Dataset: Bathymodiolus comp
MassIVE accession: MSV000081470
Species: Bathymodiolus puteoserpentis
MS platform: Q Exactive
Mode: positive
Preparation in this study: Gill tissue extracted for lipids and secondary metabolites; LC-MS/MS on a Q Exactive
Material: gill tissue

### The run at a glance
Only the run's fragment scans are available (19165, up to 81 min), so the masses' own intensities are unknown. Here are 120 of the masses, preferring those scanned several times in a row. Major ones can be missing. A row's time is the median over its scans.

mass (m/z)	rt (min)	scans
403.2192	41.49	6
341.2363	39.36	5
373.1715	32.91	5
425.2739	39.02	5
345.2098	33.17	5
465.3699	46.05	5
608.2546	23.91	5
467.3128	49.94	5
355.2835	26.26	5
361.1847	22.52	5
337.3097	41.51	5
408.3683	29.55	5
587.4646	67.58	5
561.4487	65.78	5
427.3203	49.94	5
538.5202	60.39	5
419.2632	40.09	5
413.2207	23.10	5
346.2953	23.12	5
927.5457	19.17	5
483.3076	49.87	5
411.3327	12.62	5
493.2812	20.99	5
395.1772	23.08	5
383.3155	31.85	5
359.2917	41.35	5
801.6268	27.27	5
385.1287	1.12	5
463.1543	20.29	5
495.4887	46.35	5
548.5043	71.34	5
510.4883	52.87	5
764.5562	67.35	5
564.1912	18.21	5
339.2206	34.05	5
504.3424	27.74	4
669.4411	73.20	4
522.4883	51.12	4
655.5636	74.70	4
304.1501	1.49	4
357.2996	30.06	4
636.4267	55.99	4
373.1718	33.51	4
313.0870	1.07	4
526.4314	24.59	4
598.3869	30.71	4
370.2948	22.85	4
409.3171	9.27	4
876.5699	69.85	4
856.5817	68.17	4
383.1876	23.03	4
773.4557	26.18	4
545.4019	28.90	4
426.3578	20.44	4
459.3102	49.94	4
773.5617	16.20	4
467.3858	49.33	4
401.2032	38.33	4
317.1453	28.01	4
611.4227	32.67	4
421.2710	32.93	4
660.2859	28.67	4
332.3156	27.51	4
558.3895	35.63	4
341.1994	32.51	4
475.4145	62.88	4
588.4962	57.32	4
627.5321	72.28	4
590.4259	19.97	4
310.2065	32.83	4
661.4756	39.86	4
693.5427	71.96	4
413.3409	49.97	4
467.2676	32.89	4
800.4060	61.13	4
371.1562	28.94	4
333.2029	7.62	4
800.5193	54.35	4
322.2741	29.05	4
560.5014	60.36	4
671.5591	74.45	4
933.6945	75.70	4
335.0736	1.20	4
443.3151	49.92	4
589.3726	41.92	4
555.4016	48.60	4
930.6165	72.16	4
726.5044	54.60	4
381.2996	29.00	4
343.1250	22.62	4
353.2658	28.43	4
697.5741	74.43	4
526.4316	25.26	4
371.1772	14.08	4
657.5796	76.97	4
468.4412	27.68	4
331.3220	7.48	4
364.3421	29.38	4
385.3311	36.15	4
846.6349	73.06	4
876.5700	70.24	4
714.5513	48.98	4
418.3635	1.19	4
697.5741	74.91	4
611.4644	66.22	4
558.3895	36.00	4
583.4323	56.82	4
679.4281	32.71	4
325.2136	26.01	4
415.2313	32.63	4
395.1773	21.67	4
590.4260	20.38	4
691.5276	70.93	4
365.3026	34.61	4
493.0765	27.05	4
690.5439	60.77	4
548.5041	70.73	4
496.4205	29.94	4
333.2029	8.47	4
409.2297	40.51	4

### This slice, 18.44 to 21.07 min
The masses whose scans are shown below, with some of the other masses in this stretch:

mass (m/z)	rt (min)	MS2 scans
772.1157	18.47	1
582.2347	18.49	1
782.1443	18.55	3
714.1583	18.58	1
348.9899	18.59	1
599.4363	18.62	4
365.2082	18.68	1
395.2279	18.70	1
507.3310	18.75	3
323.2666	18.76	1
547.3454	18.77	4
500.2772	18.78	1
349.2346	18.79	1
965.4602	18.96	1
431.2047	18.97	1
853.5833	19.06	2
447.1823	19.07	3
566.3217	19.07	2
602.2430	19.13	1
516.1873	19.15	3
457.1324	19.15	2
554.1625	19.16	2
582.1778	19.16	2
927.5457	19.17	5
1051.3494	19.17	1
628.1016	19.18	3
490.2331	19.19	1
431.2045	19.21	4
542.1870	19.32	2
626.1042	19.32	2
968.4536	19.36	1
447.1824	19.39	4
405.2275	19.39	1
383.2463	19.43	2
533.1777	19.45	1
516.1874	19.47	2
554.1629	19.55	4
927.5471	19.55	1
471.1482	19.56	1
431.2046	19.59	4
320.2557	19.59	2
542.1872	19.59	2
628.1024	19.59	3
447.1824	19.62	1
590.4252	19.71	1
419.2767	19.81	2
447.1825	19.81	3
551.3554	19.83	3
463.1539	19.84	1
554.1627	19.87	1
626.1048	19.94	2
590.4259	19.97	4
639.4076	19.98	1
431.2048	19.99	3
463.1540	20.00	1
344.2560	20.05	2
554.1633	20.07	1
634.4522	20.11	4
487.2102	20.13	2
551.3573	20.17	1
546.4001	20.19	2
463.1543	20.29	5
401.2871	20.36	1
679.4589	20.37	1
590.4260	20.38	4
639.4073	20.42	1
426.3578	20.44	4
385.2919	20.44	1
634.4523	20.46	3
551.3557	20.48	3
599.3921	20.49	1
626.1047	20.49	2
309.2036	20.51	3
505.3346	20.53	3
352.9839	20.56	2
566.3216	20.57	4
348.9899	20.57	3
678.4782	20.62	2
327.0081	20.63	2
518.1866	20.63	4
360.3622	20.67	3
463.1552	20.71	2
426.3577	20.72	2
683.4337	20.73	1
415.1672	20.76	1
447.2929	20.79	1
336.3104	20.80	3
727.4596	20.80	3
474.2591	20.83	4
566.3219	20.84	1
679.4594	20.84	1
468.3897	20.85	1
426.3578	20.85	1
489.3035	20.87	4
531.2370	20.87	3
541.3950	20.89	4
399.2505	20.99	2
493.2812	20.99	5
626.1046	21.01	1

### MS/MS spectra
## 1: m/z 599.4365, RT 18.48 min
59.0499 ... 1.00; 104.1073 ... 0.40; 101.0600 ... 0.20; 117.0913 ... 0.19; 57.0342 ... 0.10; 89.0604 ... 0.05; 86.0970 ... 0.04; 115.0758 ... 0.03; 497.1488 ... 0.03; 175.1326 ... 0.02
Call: [M+H]+ of C30H62O11; a weak lead is CC(O)COC(C)COC(C)COC(C)COC(C)COCC(C)OCC(C)OCC(C)OCC(C)OCC(C)O or something close to it. Estimated probability 0.51. Likely class: Organooxygen compounds.
Annotated peaks: 57.0342 = C3H5O+; 59.0499 = C3H7O+; 89.0604 = C4H9O2+; 101.0600 = C5H9O2+; 117.0913 = C6H13O2+

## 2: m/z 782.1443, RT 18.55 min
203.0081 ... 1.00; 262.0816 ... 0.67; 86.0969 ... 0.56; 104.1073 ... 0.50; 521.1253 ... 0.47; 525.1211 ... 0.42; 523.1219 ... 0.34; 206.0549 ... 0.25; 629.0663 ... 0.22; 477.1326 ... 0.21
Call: Low-mass fragments fit 104.1073 C5H14NO+, 86.0969 C5H12N+. Often a marker: 104.1073 (choline), 86.0969 (leucine or isoleucine immonium); isomers are possible.

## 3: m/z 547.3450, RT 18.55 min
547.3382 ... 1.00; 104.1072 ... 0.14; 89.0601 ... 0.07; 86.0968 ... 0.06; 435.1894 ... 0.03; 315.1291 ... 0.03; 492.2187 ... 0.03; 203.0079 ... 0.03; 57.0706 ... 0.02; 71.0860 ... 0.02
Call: Low-mass fragments fit 104.1072 C5H14NO+, 89.0601 C4H9O2+, 86.0968 C5H12N+, 71.0860 C5H11+. Often a marker: 104.1072 (choline), 89.0601 (polyethylene glycol unit), 86.0968 (leucine or isoleucine immonium); isomers are possible.

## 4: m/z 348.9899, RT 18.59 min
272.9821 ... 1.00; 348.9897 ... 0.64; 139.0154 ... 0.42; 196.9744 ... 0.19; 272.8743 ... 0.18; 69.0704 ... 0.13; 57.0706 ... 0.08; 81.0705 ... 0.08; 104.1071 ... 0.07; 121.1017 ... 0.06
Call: Likely Tris(1-chloro-2-propyl)phosphate, CC(CCl)OP(=O)(OC(C)CCl)OC(C)CCl or a close isomer (C9H18Cl3O4P, [M+Na]+). Estimated probability 0.80. Likely class: Organic phosphoric acids and derivatives.
Structure candidates for C9H18Cl3O4P [M+Na]+, most likely first: Tris(1-chloro-2-propyl)phosphate, CC(CCl)OP(=O)(OC(C)CCl)OC(C)CCl (24%); bis(1-chloropropan-2-yl) 2-chloropropyl phosphate, CC(Cl)COP(=O)(OC(C)CCl)OC(C)CCl (6%); Tris(2-chloropropyl) phosphate, CC(Cl)COP(=O)(OCC(C)Cl)OCC(C)Cl (6%); Tris(3-chloropropyl) phosphate, O=P(OCCCCl)(OCCCCl)OCCCCl (5%); none of these (59%)
Annotated peaks: 57.0706 = C4H9+; 69.0704 = C5H9+; 81.0705 = C6H9+; 121.1017 = C9H13+; 272.9821 = C6H13Cl2NaO4P+ loss of C3H5Cl; 348.9897 = C9H18Cl3NaO4P+ precursor

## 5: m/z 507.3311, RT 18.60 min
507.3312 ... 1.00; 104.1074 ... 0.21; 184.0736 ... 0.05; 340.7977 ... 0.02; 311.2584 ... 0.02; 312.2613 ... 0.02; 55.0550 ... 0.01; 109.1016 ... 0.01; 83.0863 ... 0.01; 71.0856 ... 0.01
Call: Low-mass fragments fit 109.1016 C8H13+, 104.1074 C5H14NO+, 83.0863 C6H11+, 71.0856 C5H11+. Often a marker: 104.1074 (choline); isomers are possible.

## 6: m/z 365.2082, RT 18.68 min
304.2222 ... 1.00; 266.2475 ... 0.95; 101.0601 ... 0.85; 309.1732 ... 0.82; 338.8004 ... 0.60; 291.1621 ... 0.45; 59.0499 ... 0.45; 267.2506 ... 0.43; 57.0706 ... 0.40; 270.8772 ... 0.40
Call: Low-mass fragments fit 101.0601 C5H9O2+.

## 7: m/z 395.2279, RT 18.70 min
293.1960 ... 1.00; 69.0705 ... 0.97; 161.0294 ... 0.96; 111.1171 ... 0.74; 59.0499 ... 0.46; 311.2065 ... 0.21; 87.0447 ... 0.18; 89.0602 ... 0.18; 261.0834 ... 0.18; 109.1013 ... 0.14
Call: Low-mass fragments fit 111.1171 C8H15+, 109.1013 C8H13+, 89.0602 C4H9O2+, 87.0447 C4H7O2+, 69.0705 C5H9+. Often a marker: 89.0602 (polyethylene glycol unit); isomers are possible.

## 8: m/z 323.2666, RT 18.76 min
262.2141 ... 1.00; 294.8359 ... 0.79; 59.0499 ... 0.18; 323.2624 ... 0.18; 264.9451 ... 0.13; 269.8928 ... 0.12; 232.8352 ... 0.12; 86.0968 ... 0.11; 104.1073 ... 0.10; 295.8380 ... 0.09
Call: Low-mass fragments fit 104.1073 C5H14NO+, 86.0968 C5H12N+.

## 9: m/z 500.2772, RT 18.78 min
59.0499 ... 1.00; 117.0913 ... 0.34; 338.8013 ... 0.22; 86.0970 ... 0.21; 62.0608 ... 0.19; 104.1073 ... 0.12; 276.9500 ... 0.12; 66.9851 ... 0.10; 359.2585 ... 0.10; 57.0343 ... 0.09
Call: Low-mass fragments fit 117.0913 C6H13O2+, 104.1073 C5H14NO+, 86.0970 C5H12N+. Often a marker: 86.0970 (leucine or isoleucine immonium); isomers are possible.

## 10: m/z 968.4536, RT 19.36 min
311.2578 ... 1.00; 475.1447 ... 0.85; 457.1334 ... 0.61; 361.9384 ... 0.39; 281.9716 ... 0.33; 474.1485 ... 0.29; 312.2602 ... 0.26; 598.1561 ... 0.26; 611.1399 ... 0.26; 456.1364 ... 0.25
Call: Not annotated.

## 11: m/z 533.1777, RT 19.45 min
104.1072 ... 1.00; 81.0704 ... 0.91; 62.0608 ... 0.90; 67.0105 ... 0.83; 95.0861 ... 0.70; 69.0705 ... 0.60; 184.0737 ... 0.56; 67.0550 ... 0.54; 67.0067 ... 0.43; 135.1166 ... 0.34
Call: Low-mass fragments fit 104.1072 C5H14NO+, 95.0861 C7H11+, 81.0704 C6H9+, 69.0705 C5H9+, 62.0608 C2H8NO+. Often a marker: 104.1072 (choline); isomers are possible.

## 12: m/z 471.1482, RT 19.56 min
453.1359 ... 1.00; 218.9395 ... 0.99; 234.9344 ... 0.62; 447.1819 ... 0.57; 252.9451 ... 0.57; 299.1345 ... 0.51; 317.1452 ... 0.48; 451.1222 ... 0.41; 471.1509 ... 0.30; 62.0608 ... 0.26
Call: Unassigned.

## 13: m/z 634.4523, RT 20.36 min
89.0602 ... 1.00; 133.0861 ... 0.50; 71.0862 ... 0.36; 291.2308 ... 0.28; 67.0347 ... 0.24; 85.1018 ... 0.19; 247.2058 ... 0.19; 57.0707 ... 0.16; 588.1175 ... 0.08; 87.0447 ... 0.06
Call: Level 3: C33H60O10 | [M+NH4]+ | Nonoxynol-9 or isomer | CCCCCCCCCc1ccc(OCCOCCOCCOCCOCCOCCOCCOCCOCCO)cc1. Class: Benzenoids > Phenol ethers.
Annotated peaks: 57.0707 = C4H9+; 71.0862 = C5H11+; 85.1018 = C6H13+; 87.0447 = C4H7O2+; 89.0602 = C4H9O2+; 133.0861 = C6H13O3+; 247.2058 = C17H27O+

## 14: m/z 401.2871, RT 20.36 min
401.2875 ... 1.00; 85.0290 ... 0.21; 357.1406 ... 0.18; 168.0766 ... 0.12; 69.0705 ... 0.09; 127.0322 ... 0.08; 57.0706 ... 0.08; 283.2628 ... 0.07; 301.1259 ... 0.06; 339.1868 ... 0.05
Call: Tentative composition C18H37N6O4+. This spectrum alone may not be enough to confirm it. Estimated probability 0.58.
Annotated peaks: 57.0706 = C4H9+; 69.0705 = C5H9+; 85.0290 = C4H5O2+; 168.0766 = C7H10N3O2+; 401.2875 = C18H37N6O4+ precursor

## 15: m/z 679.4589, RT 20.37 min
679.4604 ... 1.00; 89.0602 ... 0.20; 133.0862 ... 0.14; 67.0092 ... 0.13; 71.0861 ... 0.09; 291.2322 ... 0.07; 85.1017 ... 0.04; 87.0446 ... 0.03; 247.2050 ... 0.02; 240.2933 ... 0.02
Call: Likely PPG (11), CC(O)COC(C)COC(C)COC(C)COC(C)COC(C)COC(C)COC(C)COC(C)COC(C)COC(C)CO (C33H68O12, [M+Na]+). This ion alone may not settle the call. Estimated probability 0.77.
Annotated peaks: 71.0861 = C5H11+; 85.1017 = C6H13+; 87.0446 = C4H7O2+; 89.0602 = C4H9O2+; 133.0862 = C6H13O3+; 291.2322 = C19H31O2+; 679.4604 = C33H68NaO12+ precursor

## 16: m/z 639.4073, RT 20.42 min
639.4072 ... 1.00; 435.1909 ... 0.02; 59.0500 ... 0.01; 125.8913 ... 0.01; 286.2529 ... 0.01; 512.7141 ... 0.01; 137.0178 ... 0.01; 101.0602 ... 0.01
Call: Elutes with scan 13, and together they fit one molecule, C33H60O10, as [M+NH4]+ there and [M+Na]+ here. So this ion is probably C33H60NaO10+.

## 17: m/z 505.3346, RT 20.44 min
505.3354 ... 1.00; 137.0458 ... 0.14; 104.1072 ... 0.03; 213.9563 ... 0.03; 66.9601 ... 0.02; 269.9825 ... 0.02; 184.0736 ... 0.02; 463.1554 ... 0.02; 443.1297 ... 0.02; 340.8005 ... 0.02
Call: Tentatively PPG (8), CC(O)COC(C)COC(C)COC(C)COC(C)COC(C)COC(C)COC(C)CO (C24H50O9, [M+Na]+). Estimated probability 0.66. Likely class: Organooxygen compounds. This ion alone may not settle the call.
Annotated peaks: 137.0458 = C4H9O5+; 505.3354 = C24H50NaO9+ precursor

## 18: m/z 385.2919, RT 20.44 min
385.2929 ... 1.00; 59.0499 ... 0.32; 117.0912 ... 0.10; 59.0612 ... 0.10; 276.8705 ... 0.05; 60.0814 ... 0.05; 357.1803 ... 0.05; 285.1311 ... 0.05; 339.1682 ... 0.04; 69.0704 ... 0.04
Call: Low-mass fragments fit 117.0912 C6H13O2+, 69.0704 C5H9+, 60.0814 C3H10N+.

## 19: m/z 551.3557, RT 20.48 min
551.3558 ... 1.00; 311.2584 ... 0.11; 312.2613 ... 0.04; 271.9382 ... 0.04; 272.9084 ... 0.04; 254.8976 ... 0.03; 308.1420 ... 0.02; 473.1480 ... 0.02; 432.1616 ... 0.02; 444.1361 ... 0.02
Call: Tentative composition C29H52NaO8+. This ion alone may not settle the call.

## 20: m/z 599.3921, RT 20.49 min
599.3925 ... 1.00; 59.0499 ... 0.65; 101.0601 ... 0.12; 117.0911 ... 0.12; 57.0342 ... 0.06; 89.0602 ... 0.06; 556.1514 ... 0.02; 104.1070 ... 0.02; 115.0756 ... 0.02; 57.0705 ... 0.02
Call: Low-mass fragments fit 117.0911 C6H13O2+, 101.0601 C5H9O2+, 89.0602 C4H9O2+, 57.0342 C3H5O+.

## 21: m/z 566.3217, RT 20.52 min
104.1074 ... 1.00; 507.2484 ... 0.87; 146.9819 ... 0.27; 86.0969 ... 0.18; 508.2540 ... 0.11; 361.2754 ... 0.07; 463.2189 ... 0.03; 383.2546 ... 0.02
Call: Probably LPC 20:4, C28H50NO7P, as [M+Na]+. Estimated probability 0.88.
Annotated peaks: 86.0969 = C5H12N+; 104.1074 = C5H14NO+; 146.9819 = C2H5NaO4P+; 361.2754 = C23H37O3+; 507.2484 = C25H41NaO7P+ loss of C3H9N

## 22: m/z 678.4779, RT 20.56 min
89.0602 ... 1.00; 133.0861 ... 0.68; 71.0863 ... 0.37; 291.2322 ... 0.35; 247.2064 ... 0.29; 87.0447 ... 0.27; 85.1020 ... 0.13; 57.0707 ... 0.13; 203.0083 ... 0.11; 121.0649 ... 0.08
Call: Ion C35H68NO11+, likely [M+NH4]+ of C35H64O11; structure open. Estimated probability 0.98. Likely class: Phenol ethers.
Structure candidates for C35H64O11 [M+NH4]+, most likely first: CCCCCCCCCc1ccc(OCCOCCOCCOCCOCCOCCOCCOCCOCCOCCO)cc1 (29%); CCCCCCC(C)(C)c1ccc(OCCOCCOCCOCCOCCOCCOCCOCCOCCOCCO)cc1 (14%); CC(C)C(C)CC(C)(C)c1ccc(OCCOCCOCCOCCOCCOCCOCCOCCOCCOCCO)cc1 (6%); CC(C)CCCCCCc1ccc(OCCOCCOCCOCCOCCOCCOCCOCCOCCOCCO)cc1 (3%); none of these (48%)
Annotated peaks: 57.0707 = C4H9+; 71.0863 = C5H11+; 85.1020 = C6H13+; 87.0447 = C4H7O2+; 89.0602 = C4H9O2+; 121.0649 = C8H9O+; 133.0861 = C6H13O3+; 247.2064 = C17H27O+; 291.2322 = C19H31O2+

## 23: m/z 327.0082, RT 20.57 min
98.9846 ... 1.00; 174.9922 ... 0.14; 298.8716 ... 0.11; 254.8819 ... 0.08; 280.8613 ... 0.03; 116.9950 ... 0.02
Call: Tentative composition C9H19Cl3O4P+.

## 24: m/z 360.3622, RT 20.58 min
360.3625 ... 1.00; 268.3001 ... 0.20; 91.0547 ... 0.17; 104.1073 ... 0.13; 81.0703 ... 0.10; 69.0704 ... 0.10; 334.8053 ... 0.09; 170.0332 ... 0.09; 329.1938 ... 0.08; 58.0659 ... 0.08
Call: [M]+ of C25H46N; a weak lead is Cetalkonium, CCCCCCCCCCCCCCCC[N+](C)(C)Cc1ccccc1 or something close to it. Estimated probability 0.56.
Structure candidates for C25H46N [M]+, most likely first: Cetalkonium, CCCCCCCCCCCCCCCC[N+](C)(C)Cc1ccccc1 (33%); none of these (67%)
Annotated peaks: 58.0659 = C3H8N+; 69.0704 = C5H9+; 81.0703 = C6H9+; 91.0547 = C7H7+; 268.3001 = C18H38N+ loss of C7H8; 360.3625 = C25H46N+ precursor

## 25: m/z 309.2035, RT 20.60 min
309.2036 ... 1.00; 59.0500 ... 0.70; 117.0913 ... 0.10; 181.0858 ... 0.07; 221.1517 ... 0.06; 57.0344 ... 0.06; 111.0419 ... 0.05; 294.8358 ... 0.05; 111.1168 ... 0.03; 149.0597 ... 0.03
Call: Tentatively 2,2,4-Trimethyl-1,3-pentadienol diisobutyrate, CC(C)C(=O)OCC(C)(C)C(OC(=O)C(C)C)C(C)C (C16H30O4, [M+Na]+). Estimated probability 0.52.
Structure candidates for C16H30O4 [M+Na]+, most likely first: 2,2,4-Trimethyl-1,3-pentadienol diisobutyrate, CC(C)C(=O)OCC(C)(C)C(OC(=O)C(C)C)C(C)C (52%); none of these (48%)
Annotated peaks: 57.0344 = C3H5O+; 59.0500 = C3H7O+; 111.0419 = C4H8NaO2+; 111.1168 = C8H15+; 117.0913 = C6H13O2+; 221.1517 = C12H22NaO2+ loss of C4H8O2; 309.2036 = C16H30NaO4+ precursor

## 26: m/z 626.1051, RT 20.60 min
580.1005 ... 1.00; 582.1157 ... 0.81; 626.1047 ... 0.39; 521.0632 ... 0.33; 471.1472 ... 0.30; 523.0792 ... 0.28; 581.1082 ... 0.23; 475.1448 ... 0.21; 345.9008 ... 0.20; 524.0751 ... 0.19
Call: Neutral losses: CH2O2 to 580.1005.

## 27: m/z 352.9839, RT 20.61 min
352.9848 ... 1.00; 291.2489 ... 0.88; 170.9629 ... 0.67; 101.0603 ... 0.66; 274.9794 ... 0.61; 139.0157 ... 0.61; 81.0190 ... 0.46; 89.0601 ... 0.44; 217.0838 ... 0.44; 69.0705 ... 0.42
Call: Low-mass fragments fit 101.0603 C5H9O2+, 89.0601 C4H9O2+, 69.0705 C5H9+. Often a marker: 89.0601 (polyethylene glycol unit); isomers are possible.

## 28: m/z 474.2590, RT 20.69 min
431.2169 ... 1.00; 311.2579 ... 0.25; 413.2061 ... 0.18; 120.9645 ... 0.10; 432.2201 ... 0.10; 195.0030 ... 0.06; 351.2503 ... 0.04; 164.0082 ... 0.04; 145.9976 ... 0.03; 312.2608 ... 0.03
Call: A weak lead: LPE 16:1, C21H42NO7P, [M+Na]+. Estimated probability 0.52.
Annotated peaks: 195.0030 = C3H9NaO6P+; 431.2169 = C19H37NaO7P+ loss of C2H5N

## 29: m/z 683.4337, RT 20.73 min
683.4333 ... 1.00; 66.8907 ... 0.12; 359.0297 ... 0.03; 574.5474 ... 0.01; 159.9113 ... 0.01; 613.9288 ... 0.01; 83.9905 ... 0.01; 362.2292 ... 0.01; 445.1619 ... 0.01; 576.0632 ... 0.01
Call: The ion is C35H64NaO11+. This ion alone may not settle the call.

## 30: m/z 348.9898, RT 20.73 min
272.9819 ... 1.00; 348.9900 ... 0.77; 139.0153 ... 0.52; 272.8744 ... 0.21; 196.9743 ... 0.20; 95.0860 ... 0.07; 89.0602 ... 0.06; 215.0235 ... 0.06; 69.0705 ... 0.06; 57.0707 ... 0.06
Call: Likely Tris(1-chloro-2-propyl)phosphate, CC(CCl)OP(=O)(OC(C)CCl)OC(C)CCl or a close isomer (C9H18Cl3O4P, [M+Na]+). Estimated probability 0.80. Likely class: Organic phosphoric acids and derivatives.
Structure candidates for C9H18Cl3O4P [M+Na]+, most likely first: Tris(1-chloro-2-propyl)phosphate, CC(CCl)OP(=O)(OC(C)CCl)OC(C)CCl (47%); Tris(3-chloropropyl) phosphate, O=P(OCCCCl)(OCCCCl)OCCCCl (9%); Tris(2-chloropropyl) phosphate, CC(Cl)COP(=O)(OCC(C)Cl)OCC(C)Cl (6%); bis(1-chloropropan-2-yl) 2-chloropropyl phosphate, CC(Cl)COP(=O)(OC(C)CCl)OC(C)CCl (5%); none of these (33%)
Annotated peaks: 57.0707 = C4H9+; 69.0705 = C5H9+; 95.0860 = C7H11+; 272.9819 = C6H13Cl2NaO4P+ loss of C3H5Cl; 348.9900 = C9H18Cl3NaO4P+ precursor

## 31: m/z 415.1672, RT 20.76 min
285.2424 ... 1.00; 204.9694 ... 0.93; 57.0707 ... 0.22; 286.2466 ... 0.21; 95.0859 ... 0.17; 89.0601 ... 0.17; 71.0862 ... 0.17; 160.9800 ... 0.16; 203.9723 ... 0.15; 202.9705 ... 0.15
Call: Low-mass fragments fit 95.0859 C7H11+, 89.0601 C4H9O2+, 71.0862 C5H11+. Often a marker: 89.0601 (polyethylene glycol unit); isomers are possible.

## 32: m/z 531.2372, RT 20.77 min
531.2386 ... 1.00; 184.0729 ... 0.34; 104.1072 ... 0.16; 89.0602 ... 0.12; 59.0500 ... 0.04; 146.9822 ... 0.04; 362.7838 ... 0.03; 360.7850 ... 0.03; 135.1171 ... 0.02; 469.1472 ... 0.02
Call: Low-mass fragments fit 135.1171 C10H15+, 104.1072 C5H14NO+, 89.0602 C4H9O2+. Often a marker: 104.1072 (choline), 89.0602 (polyethylene glycol unit); isomers are possible.

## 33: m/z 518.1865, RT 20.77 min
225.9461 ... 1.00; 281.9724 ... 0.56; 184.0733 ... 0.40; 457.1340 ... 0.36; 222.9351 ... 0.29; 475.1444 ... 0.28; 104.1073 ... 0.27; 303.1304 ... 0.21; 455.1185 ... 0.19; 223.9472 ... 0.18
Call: Low-mass fragments fit 104.1073 C5H14NO+. Often a marker: 104.1073 (choline); isomers are possible.

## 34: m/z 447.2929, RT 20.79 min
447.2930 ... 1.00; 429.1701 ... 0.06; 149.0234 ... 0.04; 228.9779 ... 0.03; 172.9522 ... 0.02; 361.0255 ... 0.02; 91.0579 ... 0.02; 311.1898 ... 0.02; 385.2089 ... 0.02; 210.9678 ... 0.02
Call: Tentative composition C21H44NaO8+. This ion alone may not settle the call.

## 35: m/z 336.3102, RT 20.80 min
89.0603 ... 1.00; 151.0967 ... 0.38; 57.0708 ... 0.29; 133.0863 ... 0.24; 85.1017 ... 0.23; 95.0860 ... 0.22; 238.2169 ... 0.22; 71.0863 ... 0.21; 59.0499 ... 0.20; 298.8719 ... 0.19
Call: Tentative composition C18H42NO4+. Estimated probability 0.81.
Annotated peaks: 57.0708 = C4H9+; 59.0499 = C3H7O+; 71.0863 = C5H11+; 85.1017 = C6H13+; 95.0860 = C7H11+; 151.0967 = C6H15O4+; 238.2169 = C15H28NO+

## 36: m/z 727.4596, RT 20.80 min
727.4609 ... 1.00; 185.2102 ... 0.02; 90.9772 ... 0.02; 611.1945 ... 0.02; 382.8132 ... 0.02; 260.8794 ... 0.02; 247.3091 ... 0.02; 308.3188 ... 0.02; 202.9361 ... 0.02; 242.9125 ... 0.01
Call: Tentative composition C37H68NaO12+. This ion alone may not settle the call.

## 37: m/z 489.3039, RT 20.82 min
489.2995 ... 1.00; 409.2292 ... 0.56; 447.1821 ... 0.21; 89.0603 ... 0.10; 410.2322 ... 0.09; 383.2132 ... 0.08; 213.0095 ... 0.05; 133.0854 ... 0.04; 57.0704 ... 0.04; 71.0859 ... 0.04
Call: Low-mass fragments fit 89.0603 C4H9O2+, 71.0859 C5H11+, 57.0704 C4H9+. Often a marker: 89.0603 (polyethylene glycol unit); isomers are possible.

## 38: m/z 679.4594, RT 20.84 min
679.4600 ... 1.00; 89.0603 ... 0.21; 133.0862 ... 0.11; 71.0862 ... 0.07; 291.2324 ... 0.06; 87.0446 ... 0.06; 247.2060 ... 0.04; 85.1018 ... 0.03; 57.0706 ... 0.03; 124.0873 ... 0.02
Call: Likely PPG (11), CC(O)COC(C)COC(C)COC(C)COC(C)COC(C)COC(C)COC(C)COC(C)COC(C)COC(C)CO (C33H68O12, [M+Na]+). This ion alone may not settle the call. Estimated probability 0.75.
Annotated peaks: 57.0706 = C4H9+; 71.0862 = C5H11+; 85.1018 = C6H13+; 87.0446 = C4H7O2+; 89.0603 = C4H9O2+; 133.0862 = C6H13O3+; 247.2060 = C17H27O+; 291.2324 = C19H31O2+; 679.4600 = C33H68NaO12+ precursor

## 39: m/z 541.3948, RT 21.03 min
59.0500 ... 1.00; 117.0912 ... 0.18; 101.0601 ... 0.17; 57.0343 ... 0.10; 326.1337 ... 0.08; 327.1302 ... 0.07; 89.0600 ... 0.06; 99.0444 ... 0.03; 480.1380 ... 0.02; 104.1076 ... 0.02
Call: PPG (9), CC(O)COC(C)COC(C)COC(C)COC(C)COC(C)COC(C)COC(C)COC(C)CO or a close isomer (C27H56O10, [M+H]+). Estimated probability 0.90.
Structure candidates for C27H56O10 [M+H]+, most likely first: PPG (9), CC(O)COC(C)COC(C)COC(C)COC(C)COC(C)COC(C)COC(C)COC(C)CO (46%); none of these (54%)
Annotated peaks: 57.0343 = C3H5O+; 59.0500 = C3H7O+; 89.0600 = C4H9O2+; 101.0601 = C5H9O2+; 117.0912 = C6H13O2+

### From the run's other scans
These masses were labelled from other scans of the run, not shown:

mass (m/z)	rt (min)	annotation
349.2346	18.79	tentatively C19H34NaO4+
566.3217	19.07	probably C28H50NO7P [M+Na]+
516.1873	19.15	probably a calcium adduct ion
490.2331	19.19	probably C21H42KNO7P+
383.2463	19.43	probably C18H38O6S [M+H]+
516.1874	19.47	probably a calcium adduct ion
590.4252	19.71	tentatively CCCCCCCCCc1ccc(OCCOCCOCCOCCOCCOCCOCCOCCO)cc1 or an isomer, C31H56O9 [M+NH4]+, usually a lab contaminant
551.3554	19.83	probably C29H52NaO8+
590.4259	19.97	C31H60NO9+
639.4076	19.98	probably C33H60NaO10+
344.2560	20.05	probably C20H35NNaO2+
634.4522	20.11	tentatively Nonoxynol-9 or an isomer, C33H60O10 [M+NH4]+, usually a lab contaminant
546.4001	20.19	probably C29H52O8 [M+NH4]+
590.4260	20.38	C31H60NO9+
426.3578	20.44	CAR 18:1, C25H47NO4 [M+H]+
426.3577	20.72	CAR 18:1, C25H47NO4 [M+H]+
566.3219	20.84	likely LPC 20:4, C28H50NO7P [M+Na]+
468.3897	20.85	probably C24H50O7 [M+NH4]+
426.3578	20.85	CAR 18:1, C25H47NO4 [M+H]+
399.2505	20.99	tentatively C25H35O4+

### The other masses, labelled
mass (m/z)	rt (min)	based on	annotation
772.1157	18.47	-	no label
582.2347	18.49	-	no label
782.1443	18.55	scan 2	no label
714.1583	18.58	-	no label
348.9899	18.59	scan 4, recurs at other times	likely Tris(1-chloro-2-propyl)phosphate or an isomer, C9H18Cl3O4P [M+Na]+, usually a lab contaminant (perhaps background, or a peak's tail)
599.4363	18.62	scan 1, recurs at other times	tentatively CC(O)COC(C)COC(C)COC(C)COC(C)COCC(C)OCC(C)OCC(C)OCC(C)OCC(C)O or an isomer, C30H62O11 [M+H]+, usually a lab contaminant (perhaps background, or a peak's tail)
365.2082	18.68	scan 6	no label
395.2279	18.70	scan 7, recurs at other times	no label (perhaps background, or a peak's tail)
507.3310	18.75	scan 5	no label
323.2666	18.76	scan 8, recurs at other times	no label (perhaps background, or a peak's tail)
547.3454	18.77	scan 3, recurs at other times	no label (perhaps background, or a peak's tail)
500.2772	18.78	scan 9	no label
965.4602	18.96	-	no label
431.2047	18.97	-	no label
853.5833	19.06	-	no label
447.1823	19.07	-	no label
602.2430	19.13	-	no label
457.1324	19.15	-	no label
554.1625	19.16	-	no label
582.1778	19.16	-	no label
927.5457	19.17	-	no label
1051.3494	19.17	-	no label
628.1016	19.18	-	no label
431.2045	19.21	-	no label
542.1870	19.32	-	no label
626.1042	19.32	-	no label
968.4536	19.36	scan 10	no label
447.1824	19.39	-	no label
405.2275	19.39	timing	probably [M+Na]+ of the molecule that gives 383.2463 (C18H38O6S)
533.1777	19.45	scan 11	no label
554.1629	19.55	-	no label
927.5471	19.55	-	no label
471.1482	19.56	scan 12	no label
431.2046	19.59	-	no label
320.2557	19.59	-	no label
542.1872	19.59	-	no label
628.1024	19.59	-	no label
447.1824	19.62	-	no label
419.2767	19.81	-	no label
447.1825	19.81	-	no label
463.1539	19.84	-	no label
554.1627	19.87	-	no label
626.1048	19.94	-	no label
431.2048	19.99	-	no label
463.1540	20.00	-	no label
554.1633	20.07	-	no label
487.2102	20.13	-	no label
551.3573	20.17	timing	probably [M+Na]+ of the molecule that gives 546.4001 (C29H52O8)
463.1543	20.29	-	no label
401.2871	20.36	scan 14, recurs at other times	tentatively C18H37N6O4+ (perhaps background, or a peak's tail)
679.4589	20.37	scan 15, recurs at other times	likely PPG (11), C33H68O12 [M+Na]+, usually a lab contaminant (perhaps background, or a peak's tail)
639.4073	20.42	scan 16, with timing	probably [M+Na]+ of the molecule that gives 634.4523 (tentatively Nonoxynol-9 or an isomer), usually a lab contaminant
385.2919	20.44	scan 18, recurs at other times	no label (perhaps background, or a peak's tail)
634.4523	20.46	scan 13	tentatively Nonoxynol-9 or an isomer, C33H60O10 [M+NH4]+, usually a lab contaminant
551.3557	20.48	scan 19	tentatively C29H52NaO8+
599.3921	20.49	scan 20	no label
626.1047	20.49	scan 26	no label
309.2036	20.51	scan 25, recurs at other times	tentatively 2,2,4-Trimethyl-1,3-pentadienol diisobutyrate, C16H30O4 [M+Na]+, usually a lab contaminant (perhaps background, or a peak's tail)
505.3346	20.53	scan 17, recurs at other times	tentatively PPG (8), C24H50O9 [M+Na]+, usually a lab contaminant (perhaps background, or a peak's tail)
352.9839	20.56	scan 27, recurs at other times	no label (perhaps background, or a peak's tail)
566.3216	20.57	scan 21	likely LPC 20:4, C28H50NO7P [M+Na]+
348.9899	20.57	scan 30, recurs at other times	likely Tris(1-chloro-2-propyl)phosphate or an isomer, C9H18Cl3O4P [M+Na]+, usually a lab contaminant (perhaps background, or a peak's tail)
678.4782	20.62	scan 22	probably C35H64O11 [M+NH4]+
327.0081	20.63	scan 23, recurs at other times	tentatively C9H19Cl3O4P+ (perhaps background, or a peak's tail)
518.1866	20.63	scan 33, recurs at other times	no label (perhaps background, or a peak's tail)
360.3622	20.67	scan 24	tentatively Cetalkonium or an isomer, C25H46N [M]+, usually a lab contaminant
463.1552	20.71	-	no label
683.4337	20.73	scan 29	probably C35H64NaO11+
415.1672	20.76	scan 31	no label
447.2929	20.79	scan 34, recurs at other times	tentatively C21H44NaO8+ (perhaps background, or a peak's tail)
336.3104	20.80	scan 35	tentatively C18H42NO4+
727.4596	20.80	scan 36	tentatively C37H68NaO12+
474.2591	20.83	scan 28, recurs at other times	tentatively LPE 16:1, C21H42NO7P [M+Na]+ (perhaps background, or a peak's tail)
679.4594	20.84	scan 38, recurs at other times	likely PPG (11), C33H68O12 [M+Na]+, usually a lab contaminant (perhaps background, or a peak's tail)
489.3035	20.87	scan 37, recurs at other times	no label (perhaps background, or a peak's tail)
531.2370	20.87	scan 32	no label
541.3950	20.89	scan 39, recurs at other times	PPG (9) or an isomer, C27H56O10 [M+H]+, usually a lab contaminant (perhaps background, or a peak's tail)
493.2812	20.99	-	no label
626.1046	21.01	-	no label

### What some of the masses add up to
- At 19.43 min, 2 masses probably come from one molecule, C18H38O6S: 383.2463 [M+H]+ and 405.2275 [M+Na]+.
- At 20.19 min, 2 masses probably come from one molecule, C29H52O8: 546.4001 [M+NH4]+ and 551.3573 [M+Na]+.
- At 20.46 min, 2 masses probably come from one molecule, tentatively Nonoxynol-9 or an isomer (C33H60O10), usually a lab contaminant: 634.4523 [M+NH4]+ and 639.4073 [M+Na]+.